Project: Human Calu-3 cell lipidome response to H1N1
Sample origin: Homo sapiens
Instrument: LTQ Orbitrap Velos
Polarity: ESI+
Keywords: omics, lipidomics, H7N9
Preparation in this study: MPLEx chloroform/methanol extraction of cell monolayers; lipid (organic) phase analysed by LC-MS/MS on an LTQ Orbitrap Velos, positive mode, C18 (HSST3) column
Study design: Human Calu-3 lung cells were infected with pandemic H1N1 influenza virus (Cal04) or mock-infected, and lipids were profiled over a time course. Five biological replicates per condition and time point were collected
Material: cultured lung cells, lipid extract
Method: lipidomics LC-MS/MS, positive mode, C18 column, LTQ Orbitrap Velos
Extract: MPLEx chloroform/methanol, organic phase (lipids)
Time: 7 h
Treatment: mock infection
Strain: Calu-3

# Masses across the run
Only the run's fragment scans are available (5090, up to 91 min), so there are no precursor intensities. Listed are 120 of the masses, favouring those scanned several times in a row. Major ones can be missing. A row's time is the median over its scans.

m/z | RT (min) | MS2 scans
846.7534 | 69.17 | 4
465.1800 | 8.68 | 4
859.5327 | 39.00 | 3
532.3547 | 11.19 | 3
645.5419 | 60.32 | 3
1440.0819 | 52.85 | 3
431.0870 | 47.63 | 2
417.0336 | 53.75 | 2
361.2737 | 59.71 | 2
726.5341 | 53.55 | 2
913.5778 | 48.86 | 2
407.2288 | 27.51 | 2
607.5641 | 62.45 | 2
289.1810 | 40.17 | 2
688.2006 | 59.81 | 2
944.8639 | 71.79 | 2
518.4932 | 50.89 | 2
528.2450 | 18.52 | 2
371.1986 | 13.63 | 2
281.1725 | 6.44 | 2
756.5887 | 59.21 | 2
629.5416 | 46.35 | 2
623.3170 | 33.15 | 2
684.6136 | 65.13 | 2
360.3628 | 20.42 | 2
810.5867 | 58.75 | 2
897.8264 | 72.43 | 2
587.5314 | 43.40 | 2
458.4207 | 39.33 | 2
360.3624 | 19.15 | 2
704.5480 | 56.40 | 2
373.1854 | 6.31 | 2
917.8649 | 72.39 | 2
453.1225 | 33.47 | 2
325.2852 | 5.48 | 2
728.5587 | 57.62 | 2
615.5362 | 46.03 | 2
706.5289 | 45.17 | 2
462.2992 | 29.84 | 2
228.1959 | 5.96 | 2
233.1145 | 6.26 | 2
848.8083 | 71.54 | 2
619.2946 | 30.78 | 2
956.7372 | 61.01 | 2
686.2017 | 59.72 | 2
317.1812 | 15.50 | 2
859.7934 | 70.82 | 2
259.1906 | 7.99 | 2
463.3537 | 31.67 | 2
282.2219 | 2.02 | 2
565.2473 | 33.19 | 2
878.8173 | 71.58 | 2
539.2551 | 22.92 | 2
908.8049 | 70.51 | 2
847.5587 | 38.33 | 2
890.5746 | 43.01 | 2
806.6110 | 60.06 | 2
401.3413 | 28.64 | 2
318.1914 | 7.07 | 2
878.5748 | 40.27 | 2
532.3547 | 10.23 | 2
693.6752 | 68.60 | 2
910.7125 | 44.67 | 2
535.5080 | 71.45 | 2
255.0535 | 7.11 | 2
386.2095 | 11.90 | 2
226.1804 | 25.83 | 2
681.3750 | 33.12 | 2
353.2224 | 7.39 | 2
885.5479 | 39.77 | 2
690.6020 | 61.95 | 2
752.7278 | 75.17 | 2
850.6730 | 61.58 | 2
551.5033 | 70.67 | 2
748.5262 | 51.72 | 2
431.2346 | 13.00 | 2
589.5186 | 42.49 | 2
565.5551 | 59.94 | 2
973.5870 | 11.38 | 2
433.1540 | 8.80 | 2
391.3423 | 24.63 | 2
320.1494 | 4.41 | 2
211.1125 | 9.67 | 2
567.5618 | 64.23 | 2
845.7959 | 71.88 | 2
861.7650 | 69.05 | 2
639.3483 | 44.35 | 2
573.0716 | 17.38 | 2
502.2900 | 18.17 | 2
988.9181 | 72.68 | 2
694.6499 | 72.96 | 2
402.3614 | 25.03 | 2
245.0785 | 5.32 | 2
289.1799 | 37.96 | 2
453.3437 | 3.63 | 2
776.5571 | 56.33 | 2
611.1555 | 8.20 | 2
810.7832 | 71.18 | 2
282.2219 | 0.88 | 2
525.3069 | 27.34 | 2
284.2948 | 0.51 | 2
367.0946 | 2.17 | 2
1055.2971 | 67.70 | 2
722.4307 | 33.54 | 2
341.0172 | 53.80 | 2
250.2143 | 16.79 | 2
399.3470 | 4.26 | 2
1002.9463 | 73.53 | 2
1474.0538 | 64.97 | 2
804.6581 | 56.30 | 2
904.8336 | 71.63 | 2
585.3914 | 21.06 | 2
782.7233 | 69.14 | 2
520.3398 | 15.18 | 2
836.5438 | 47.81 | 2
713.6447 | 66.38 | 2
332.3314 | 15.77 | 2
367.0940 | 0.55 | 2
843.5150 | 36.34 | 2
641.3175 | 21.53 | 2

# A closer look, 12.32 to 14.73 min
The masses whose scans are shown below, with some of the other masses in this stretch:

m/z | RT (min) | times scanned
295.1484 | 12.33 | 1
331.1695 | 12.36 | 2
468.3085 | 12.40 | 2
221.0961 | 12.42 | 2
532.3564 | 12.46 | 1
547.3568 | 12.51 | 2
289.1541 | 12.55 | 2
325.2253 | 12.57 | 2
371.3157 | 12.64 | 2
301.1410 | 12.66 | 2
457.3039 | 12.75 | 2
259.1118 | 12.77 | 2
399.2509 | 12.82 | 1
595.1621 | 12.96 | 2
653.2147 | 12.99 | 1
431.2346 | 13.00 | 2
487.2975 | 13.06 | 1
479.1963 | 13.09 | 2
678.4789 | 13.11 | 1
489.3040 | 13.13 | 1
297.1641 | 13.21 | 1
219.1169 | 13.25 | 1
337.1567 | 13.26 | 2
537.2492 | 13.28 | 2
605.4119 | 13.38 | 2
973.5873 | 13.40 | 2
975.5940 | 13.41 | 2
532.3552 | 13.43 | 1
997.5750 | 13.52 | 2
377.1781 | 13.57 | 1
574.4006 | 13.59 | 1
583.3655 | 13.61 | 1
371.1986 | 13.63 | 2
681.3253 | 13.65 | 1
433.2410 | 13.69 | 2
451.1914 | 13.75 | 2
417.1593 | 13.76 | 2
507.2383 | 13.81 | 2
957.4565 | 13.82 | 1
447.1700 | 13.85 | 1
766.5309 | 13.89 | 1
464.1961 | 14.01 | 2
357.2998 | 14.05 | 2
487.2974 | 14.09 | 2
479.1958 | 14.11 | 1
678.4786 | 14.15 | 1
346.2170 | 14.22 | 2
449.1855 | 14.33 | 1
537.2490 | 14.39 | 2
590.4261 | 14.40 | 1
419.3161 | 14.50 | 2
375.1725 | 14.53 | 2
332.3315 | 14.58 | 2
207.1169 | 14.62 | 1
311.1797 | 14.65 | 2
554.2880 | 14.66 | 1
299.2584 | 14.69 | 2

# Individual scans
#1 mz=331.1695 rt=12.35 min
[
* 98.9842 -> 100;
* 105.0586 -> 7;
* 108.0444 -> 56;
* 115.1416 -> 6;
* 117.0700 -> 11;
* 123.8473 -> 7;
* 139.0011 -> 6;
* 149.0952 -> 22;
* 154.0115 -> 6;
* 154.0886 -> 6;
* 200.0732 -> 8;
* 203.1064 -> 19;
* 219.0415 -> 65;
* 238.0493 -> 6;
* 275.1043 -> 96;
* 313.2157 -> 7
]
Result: Fragments with one fitting formula: 117.0700 C9H9+, 108.0444 C6H6NO+.

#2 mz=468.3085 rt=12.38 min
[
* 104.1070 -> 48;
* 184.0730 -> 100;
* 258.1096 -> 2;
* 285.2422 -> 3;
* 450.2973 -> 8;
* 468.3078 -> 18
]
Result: LPC 14:0, C22H46NO7P, [M+H]+; lysophosphatidylcholine by its class-specific fragments.
Assigned peaks: 104.1070 = C5H14NO+; 184.0730 = C5H15NO4P+; 450.2973 = C22H45NO6P+ (H2O lost); 468.3078 = precursor

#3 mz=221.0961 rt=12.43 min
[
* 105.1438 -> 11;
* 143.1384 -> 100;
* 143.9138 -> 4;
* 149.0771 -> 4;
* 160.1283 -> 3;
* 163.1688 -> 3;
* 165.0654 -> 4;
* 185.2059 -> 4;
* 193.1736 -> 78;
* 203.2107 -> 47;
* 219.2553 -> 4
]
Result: Composition C16H13O+; not identified further. A better scan would help confirm this. Some main peaks are unassigned, so the spectrum may be mixed.

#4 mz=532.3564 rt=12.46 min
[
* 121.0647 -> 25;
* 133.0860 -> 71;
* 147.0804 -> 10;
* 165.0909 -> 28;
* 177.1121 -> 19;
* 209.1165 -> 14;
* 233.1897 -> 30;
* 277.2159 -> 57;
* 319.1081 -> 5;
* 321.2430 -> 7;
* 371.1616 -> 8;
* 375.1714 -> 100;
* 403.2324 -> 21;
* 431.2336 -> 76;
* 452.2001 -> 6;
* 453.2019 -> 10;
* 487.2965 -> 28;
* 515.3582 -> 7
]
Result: Neutral losses: C2H7N to 487.2965. Fragments with one fitting formula: 133.0860 C6H13O3+. Often a marker: 133.0860 (polyethylene glycol unit); isomers are possible.

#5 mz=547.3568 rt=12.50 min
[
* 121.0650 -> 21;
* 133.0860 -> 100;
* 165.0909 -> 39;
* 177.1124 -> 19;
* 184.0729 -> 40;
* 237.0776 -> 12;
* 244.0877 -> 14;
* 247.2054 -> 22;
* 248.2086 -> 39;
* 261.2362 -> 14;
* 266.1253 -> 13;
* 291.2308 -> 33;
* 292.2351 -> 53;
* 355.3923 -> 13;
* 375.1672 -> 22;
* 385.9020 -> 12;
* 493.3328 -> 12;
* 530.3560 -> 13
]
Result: Fragments with one fitting formula: 133.0860 C6H13O3+, 121.0650 C8H9O+. Often a marker: 133.0860 (polyethylene glycol unit); isomers are possible. Candidate ion formulas, none certain: C31H51N2O4S+ 0.28.

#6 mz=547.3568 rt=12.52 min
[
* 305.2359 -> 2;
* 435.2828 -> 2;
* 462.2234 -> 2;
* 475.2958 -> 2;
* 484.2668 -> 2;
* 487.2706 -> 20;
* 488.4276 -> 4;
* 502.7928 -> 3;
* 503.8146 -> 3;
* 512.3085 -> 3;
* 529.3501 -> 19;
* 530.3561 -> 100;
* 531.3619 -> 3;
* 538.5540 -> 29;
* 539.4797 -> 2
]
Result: Candidate ion formulas, none certain: C27H51N2O9+ 0.36.

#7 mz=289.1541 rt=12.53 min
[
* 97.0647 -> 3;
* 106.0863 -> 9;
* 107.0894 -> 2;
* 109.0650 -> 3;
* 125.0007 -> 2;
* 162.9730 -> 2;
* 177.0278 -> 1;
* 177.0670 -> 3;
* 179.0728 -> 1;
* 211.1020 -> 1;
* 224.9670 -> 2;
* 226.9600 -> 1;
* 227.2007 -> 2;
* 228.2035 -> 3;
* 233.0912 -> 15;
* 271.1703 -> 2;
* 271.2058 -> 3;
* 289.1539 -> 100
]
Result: Composition C12H27NaO4P+; not identified further. This ion alone may not settle the call.

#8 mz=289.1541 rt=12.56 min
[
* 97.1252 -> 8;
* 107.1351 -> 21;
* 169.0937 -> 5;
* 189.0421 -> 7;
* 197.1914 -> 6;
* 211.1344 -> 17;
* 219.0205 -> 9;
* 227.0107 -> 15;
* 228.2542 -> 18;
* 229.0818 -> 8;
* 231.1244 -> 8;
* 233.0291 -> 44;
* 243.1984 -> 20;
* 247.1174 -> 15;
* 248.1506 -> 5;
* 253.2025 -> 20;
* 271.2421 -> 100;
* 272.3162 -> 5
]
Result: Composition C12H27NaO4P+; not identified further. This ion alone may not settle the call.

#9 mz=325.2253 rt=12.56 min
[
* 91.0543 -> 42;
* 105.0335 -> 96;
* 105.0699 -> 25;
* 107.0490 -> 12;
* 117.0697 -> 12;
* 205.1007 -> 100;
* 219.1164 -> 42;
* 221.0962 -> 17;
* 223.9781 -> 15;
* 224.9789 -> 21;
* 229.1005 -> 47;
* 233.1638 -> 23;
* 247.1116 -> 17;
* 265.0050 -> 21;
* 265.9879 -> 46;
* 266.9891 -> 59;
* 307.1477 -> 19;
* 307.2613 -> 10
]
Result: Fragments with one fitting formula: 117.0697 C9H9+, 105.0699 C8H9+, 91.0543 C7H7+. Often a marker: 91.0543 (benzyl or tropylium); isomers are possible.

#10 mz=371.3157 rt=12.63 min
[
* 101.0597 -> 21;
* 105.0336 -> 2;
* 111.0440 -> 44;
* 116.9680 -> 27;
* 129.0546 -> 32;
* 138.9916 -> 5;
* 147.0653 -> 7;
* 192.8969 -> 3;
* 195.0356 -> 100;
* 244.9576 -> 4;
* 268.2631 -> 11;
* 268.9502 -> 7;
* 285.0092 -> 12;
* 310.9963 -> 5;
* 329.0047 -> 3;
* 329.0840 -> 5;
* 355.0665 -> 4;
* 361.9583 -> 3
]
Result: Composition C22H43O4+; not identified further.

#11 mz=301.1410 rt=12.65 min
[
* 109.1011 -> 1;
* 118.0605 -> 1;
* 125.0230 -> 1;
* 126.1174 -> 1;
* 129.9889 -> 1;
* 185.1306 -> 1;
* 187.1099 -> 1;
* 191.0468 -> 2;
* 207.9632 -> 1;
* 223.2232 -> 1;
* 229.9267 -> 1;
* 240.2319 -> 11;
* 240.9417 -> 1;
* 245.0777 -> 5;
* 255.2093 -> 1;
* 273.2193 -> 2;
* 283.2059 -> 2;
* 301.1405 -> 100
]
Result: Composition C16H22NaO4+; not identified further. This ion alone may not settle the call.

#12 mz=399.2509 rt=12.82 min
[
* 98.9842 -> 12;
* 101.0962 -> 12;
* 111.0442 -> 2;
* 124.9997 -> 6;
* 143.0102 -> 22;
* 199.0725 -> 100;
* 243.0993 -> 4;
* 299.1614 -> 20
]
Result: [M+H]+ of Tri(butoxyethyl)phosphate (C18H39O7P); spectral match. CCCCOCCOP(=O)(OCCOCCCC)OCCOCCCC. Class: Organic phosphoric acids and derivatives.
Assigned peaks: 124.9997 = C2H6O4P+; 143.0102 = C2H8O5P+; 199.0725 = C6H16O5P+; 243.0993 = C8H20O6P+; 299.1614 = C12H28O6P+ from *OP(=O)(OCCOCCCC)OCCOCCCC

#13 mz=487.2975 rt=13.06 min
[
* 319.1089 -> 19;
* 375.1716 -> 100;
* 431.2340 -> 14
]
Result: C29H44O4P+; most likely C29H43O4P as [M+H]+. No structure assigned. (p = 0.94). Class: Organic phosphoric acids and derivatives.
Candidates for C29H43O4P [M+H]+, with the chance of each: CC(C)(C)c1cc2c(c(C(C)(C)C)c1)OP(=O)(O)Oc1c(cc(C(C)(C)C)cc1C(C)(C)C)C2: 0.48; CC(C)(C)c1ccc2c(C(C)(C)C)c1Cc1c(C(C)(C)C)ccc(c1C(C)(C)C)OP(=O)(O)O2: 0.04; COP1(=O)Oc2c(cc(C(C)(C)C)cc2C(C)(C)C)-c2cc(C(C)(C)C)cc(C(C)(C)C)c2O1: 0.04; CC(C)(C)c1cc2c(c(C(C)(C)C)c1)Cc1c(cc(C(C)(C)C)cc1C(C)(C)C)OP(=O)(O)O2: 0.04; something else: 0.40
Assigned peaks: 319.1089 = C17H20O4P+; 375.1716 = C21H28O4P+; 431.2340 = C25H36O4P+ (C4H8 lost)

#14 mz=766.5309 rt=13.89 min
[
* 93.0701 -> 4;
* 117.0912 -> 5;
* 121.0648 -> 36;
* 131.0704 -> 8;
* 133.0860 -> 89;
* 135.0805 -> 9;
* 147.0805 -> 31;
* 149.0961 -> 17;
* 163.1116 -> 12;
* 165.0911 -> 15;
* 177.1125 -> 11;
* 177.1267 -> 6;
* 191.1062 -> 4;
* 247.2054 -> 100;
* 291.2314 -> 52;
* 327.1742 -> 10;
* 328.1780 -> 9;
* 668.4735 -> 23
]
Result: Composition C39H76NO13+; not identified further. (p = 0.97). Class: Phenol ethers.
Assigned peaks: 93.0701 = C7H9+; 117.0912 = C6H13O2+; 121.0648 = C8H9O+; 131.0704 = C6H11O3+; 133.0860 = C6H13O3+; 135.0805 = C9H11O+; 147.0805 = C10H11O+; 149.0961 = C10H13O+; 163.1116 = C11H15O+; 165.0911 = C10H13O2+; 177.1125 = C8H17O4+; 177.1267 = C12H17O+; 247.2054 = C17H27O+; 291.2314 = C19H31O2+; 327.1742 = C24H23O+; 668.4735 = C37H66NO9+

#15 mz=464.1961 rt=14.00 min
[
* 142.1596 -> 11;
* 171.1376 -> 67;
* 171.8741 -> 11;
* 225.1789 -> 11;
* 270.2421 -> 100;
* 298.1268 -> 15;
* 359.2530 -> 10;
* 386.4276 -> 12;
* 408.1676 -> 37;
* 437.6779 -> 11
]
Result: Fragments with one fitting formula: 142.1596 C9H20N+. Candidate ion formulas, none certain: C20H34NO9S+ 0.09.

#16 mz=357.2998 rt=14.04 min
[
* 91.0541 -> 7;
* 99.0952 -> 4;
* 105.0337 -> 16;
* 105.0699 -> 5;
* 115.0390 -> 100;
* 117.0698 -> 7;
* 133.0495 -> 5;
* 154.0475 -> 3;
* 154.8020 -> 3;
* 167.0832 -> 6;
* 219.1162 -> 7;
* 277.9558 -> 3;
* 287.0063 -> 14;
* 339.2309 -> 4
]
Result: C21H41O4+; most likely C21H40O4 as [M+H]+. No structure assigned. (p = 0.93). Class: Fatty Acyls.
Assigned peaks: 91.0541 = C7H7+; 105.0337 = C7H5O+; 105.0699 = C8H9+; 115.0390 = C5H7O3+; 117.0698 = C9H9+; 133.0495 = C5H9O4+

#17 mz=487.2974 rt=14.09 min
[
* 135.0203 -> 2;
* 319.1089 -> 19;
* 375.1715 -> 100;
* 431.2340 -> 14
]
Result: C29H44O4P+; most likely C29H43O4P as [M+H]+. No structure assigned. (p = 0.93). Class: Organic phosphoric acids and derivatives.
Candidates for C29H43O4P [M+H]+, with the chance of each: CC(C)(C)c1cc2c(c(C(C)(C)C)c1)OP(=O)(O)Oc1c(cc(C(C)(C)C)cc1C(C)(C)C)C2: 0.48; CC(C)(C)c1ccc2c(C(C)(C)C)c1Cc1c(C(C)(C)C)ccc(c1C(C)(C)C)OP(=O)(O)O2: 0.04; COP1(=O)Oc2c(cc(C(C)(C)C)cc2C(C)(C)C)-c2cc(C(C)(C)C)cc(C(C)(C)C)c2O1: 0.04; CC(C)(C)c1cc2c(c(C(C)(C)C)c1)Cc1c(cc(C(C)(C)C)cc1C(C)(C)C)OP(=O)(O)O2: 0.04; something else: 0.40
Assigned peaks: 319.1089 = C17H20O4P+; 375.1715 = C21H28O4P+; 431.2340 = C25H36O4P+ (C4H8 lost)

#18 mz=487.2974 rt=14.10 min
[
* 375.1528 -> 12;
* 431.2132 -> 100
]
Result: Composition C29H44O4P+; not identified further. A better scan would help confirm this. Some main peaks are unassigned, so the spectrum may be mixed.

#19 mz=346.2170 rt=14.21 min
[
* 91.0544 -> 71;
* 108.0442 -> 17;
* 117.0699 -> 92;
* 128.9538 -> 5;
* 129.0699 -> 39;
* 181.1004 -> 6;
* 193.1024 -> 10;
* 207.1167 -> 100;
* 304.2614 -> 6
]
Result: Best ion formula, uncertain: C24H28NO+. (p = 0.60).
Assigned peaks: 91.0544 = C7H7+; 108.0442 = C6H6NO+; 117.0699 = C9H9+; 129.0699 = C10H9+; 181.1004 = C14H13+; 207.1167 = C16H15+

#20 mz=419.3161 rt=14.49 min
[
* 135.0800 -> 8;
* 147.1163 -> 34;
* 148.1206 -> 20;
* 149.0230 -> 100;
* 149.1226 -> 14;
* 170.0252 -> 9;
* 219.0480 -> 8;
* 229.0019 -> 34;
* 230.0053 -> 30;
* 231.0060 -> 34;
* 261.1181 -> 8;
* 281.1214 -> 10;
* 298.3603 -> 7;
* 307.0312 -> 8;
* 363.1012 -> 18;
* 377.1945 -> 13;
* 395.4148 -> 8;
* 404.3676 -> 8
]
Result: C26H43O4+; most likely C26H42O4 as [M+H]+. No structure assigned.

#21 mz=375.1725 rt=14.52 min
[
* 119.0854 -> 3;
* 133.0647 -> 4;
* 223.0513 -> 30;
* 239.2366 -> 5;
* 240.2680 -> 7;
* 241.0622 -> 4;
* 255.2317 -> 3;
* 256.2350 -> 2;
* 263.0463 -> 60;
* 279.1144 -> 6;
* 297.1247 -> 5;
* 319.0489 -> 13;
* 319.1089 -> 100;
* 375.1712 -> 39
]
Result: Neutral losses: C4H8 to 319.1089. Candidate ion formulas, none certain: C21H28O4P+ 0.72; C22H28ClO3+ 0.12. If right, neutral C21H27O4P, [M+H]+. If C21H28O4P+: assigned product ions: 319.1089 C17H20O4P+, 297.1247 C15H22O4P+, 279.1144 C15H20O3P+, 263.0463 C13H12O4P+, 223.0513 C11H12O3P+.

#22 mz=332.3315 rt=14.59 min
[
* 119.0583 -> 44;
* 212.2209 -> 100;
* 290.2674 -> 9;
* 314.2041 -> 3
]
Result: Best ion formula, uncertain: C23H42N+.

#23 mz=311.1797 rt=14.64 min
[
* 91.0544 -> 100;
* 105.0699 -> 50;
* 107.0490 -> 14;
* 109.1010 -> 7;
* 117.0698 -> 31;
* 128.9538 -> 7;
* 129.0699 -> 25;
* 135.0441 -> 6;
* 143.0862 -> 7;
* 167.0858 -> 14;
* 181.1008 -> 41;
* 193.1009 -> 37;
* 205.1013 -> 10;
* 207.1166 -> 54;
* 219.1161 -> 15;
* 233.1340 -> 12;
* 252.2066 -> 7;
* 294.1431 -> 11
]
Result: Best ion formula, uncertain: C24H23+. (p = 0.50).
Assigned peaks: 91.0544 = C7H7+; 105.0699 = C8H9+; 109.1010 = C8H13+; 117.0698 = C9H9+; 129.0699 = C10H9+; 143.0862 = C11H11+; 167.0858 = C13H11+; 181.1008 = C14H13+; 193.1009 = C15H13+; 205.1013 = C16H13+; 207.1166 = C16H15+; 219.1161 = C17H15+ (C7H8 lost)

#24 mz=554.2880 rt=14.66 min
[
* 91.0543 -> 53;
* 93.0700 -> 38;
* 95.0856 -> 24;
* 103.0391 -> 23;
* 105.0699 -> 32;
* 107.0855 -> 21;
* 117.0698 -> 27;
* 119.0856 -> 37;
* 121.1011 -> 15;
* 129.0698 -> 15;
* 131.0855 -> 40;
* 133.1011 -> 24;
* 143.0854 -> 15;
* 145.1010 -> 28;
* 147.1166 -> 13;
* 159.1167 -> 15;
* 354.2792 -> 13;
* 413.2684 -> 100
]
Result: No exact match. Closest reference: LPE 22:6 ([M+H]+ 526.2928), shifted by +27.9949 (+CO). Ion C28H45NO8P+, neutral C28H44NO8P. Treat the relationship as a lead only.
Assigned peaks: 91.0543 = C7H7+; 93.0700 = C7H9+; 95.0856 = C7H11+; 105.0699 = C8H9+; 107.0855 = C8H11+; 117.0698 = C9H9+; 119.0856 = C9H11+; 121.1011 = C9H13+; 129.0698 = C10H9+; 131.0855 = C10H11+; 133.1011 = C10H13+; 143.0854 = C11H11+; 145.1010 = C11H13+; 147.1166 = C11H15+; 159.1167 = C12H15+; 354.2792 = C24H36NO+; 413.2684 = C26H37O4+

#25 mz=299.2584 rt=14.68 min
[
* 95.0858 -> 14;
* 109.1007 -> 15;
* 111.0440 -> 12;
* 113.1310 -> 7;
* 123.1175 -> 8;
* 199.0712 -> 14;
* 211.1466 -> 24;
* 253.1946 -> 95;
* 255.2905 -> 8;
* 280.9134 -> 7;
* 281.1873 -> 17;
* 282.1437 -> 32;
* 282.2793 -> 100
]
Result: Best ion formula, uncertain: C18H35O3+. This spectrum alone may not be enough to confirm it.

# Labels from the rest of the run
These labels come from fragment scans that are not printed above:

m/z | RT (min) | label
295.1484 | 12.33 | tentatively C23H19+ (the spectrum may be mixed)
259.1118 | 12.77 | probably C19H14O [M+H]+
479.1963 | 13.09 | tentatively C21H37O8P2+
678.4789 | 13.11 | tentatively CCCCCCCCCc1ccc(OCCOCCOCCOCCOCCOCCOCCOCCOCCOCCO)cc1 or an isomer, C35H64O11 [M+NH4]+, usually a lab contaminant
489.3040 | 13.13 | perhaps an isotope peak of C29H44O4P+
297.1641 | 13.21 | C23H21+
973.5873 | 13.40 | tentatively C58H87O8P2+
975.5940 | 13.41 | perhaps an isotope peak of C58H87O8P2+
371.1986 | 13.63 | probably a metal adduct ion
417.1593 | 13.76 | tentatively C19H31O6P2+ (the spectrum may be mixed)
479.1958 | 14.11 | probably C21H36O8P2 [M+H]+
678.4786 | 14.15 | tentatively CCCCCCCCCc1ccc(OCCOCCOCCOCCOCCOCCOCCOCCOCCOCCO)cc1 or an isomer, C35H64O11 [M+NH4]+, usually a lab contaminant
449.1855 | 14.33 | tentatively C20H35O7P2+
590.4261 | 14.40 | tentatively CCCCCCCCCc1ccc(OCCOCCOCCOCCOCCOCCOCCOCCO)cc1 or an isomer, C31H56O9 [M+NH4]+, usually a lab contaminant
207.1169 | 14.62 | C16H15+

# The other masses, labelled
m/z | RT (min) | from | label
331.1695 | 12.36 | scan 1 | no label
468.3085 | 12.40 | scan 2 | LPC 14:0, C22H46NO7P [M+H]+
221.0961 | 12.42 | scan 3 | probably C16H13O+ (the spectrum may be mixed)
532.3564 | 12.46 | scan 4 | no label
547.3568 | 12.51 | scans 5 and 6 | no label
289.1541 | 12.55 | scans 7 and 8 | probably C12H27NaO4P+
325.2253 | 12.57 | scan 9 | no label
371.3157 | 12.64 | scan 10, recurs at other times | probably C22H43O4+ (perhaps background, or a peak's tail)
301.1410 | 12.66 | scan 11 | probably C16H22NaO4+
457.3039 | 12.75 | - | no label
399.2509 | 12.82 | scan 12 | putatively Tri(butoxyethyl)phosphate, C18H39O7P [M+H]+, usually a lab contaminant
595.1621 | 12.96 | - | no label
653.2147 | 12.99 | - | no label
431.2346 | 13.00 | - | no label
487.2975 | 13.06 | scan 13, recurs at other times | probably C29H43O4P [M+H]+ (perhaps background, or a peak's tail)
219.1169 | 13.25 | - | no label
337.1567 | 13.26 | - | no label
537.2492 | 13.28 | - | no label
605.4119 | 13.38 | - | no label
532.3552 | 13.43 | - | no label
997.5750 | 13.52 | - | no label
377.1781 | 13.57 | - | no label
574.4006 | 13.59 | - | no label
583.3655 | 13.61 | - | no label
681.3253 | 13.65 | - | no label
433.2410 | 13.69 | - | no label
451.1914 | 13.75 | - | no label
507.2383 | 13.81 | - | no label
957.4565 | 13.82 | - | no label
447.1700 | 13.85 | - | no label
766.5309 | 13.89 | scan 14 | C39H76NO13+
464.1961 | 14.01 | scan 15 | no label
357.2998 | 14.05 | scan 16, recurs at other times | probably C21H40O4 [M+H]+ (perhaps background, or a peak's tail)
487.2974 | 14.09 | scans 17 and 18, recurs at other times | probably C29H43O4P [M+H]+ (perhaps background, or a peak's tail)
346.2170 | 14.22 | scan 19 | tentatively C24H28NO+
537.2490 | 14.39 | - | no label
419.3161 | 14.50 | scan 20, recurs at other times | probably C26H42O4 [M+H]+ (perhaps background, or a peak's tail)
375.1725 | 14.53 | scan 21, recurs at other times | no label (perhaps background, or a peak's tail)
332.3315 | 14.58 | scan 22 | tentatively C23H42N+
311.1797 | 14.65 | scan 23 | tentatively C24H23+
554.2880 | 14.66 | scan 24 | probably C28H44NO8P [M+H]+
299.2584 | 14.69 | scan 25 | tentatively C18H35O3+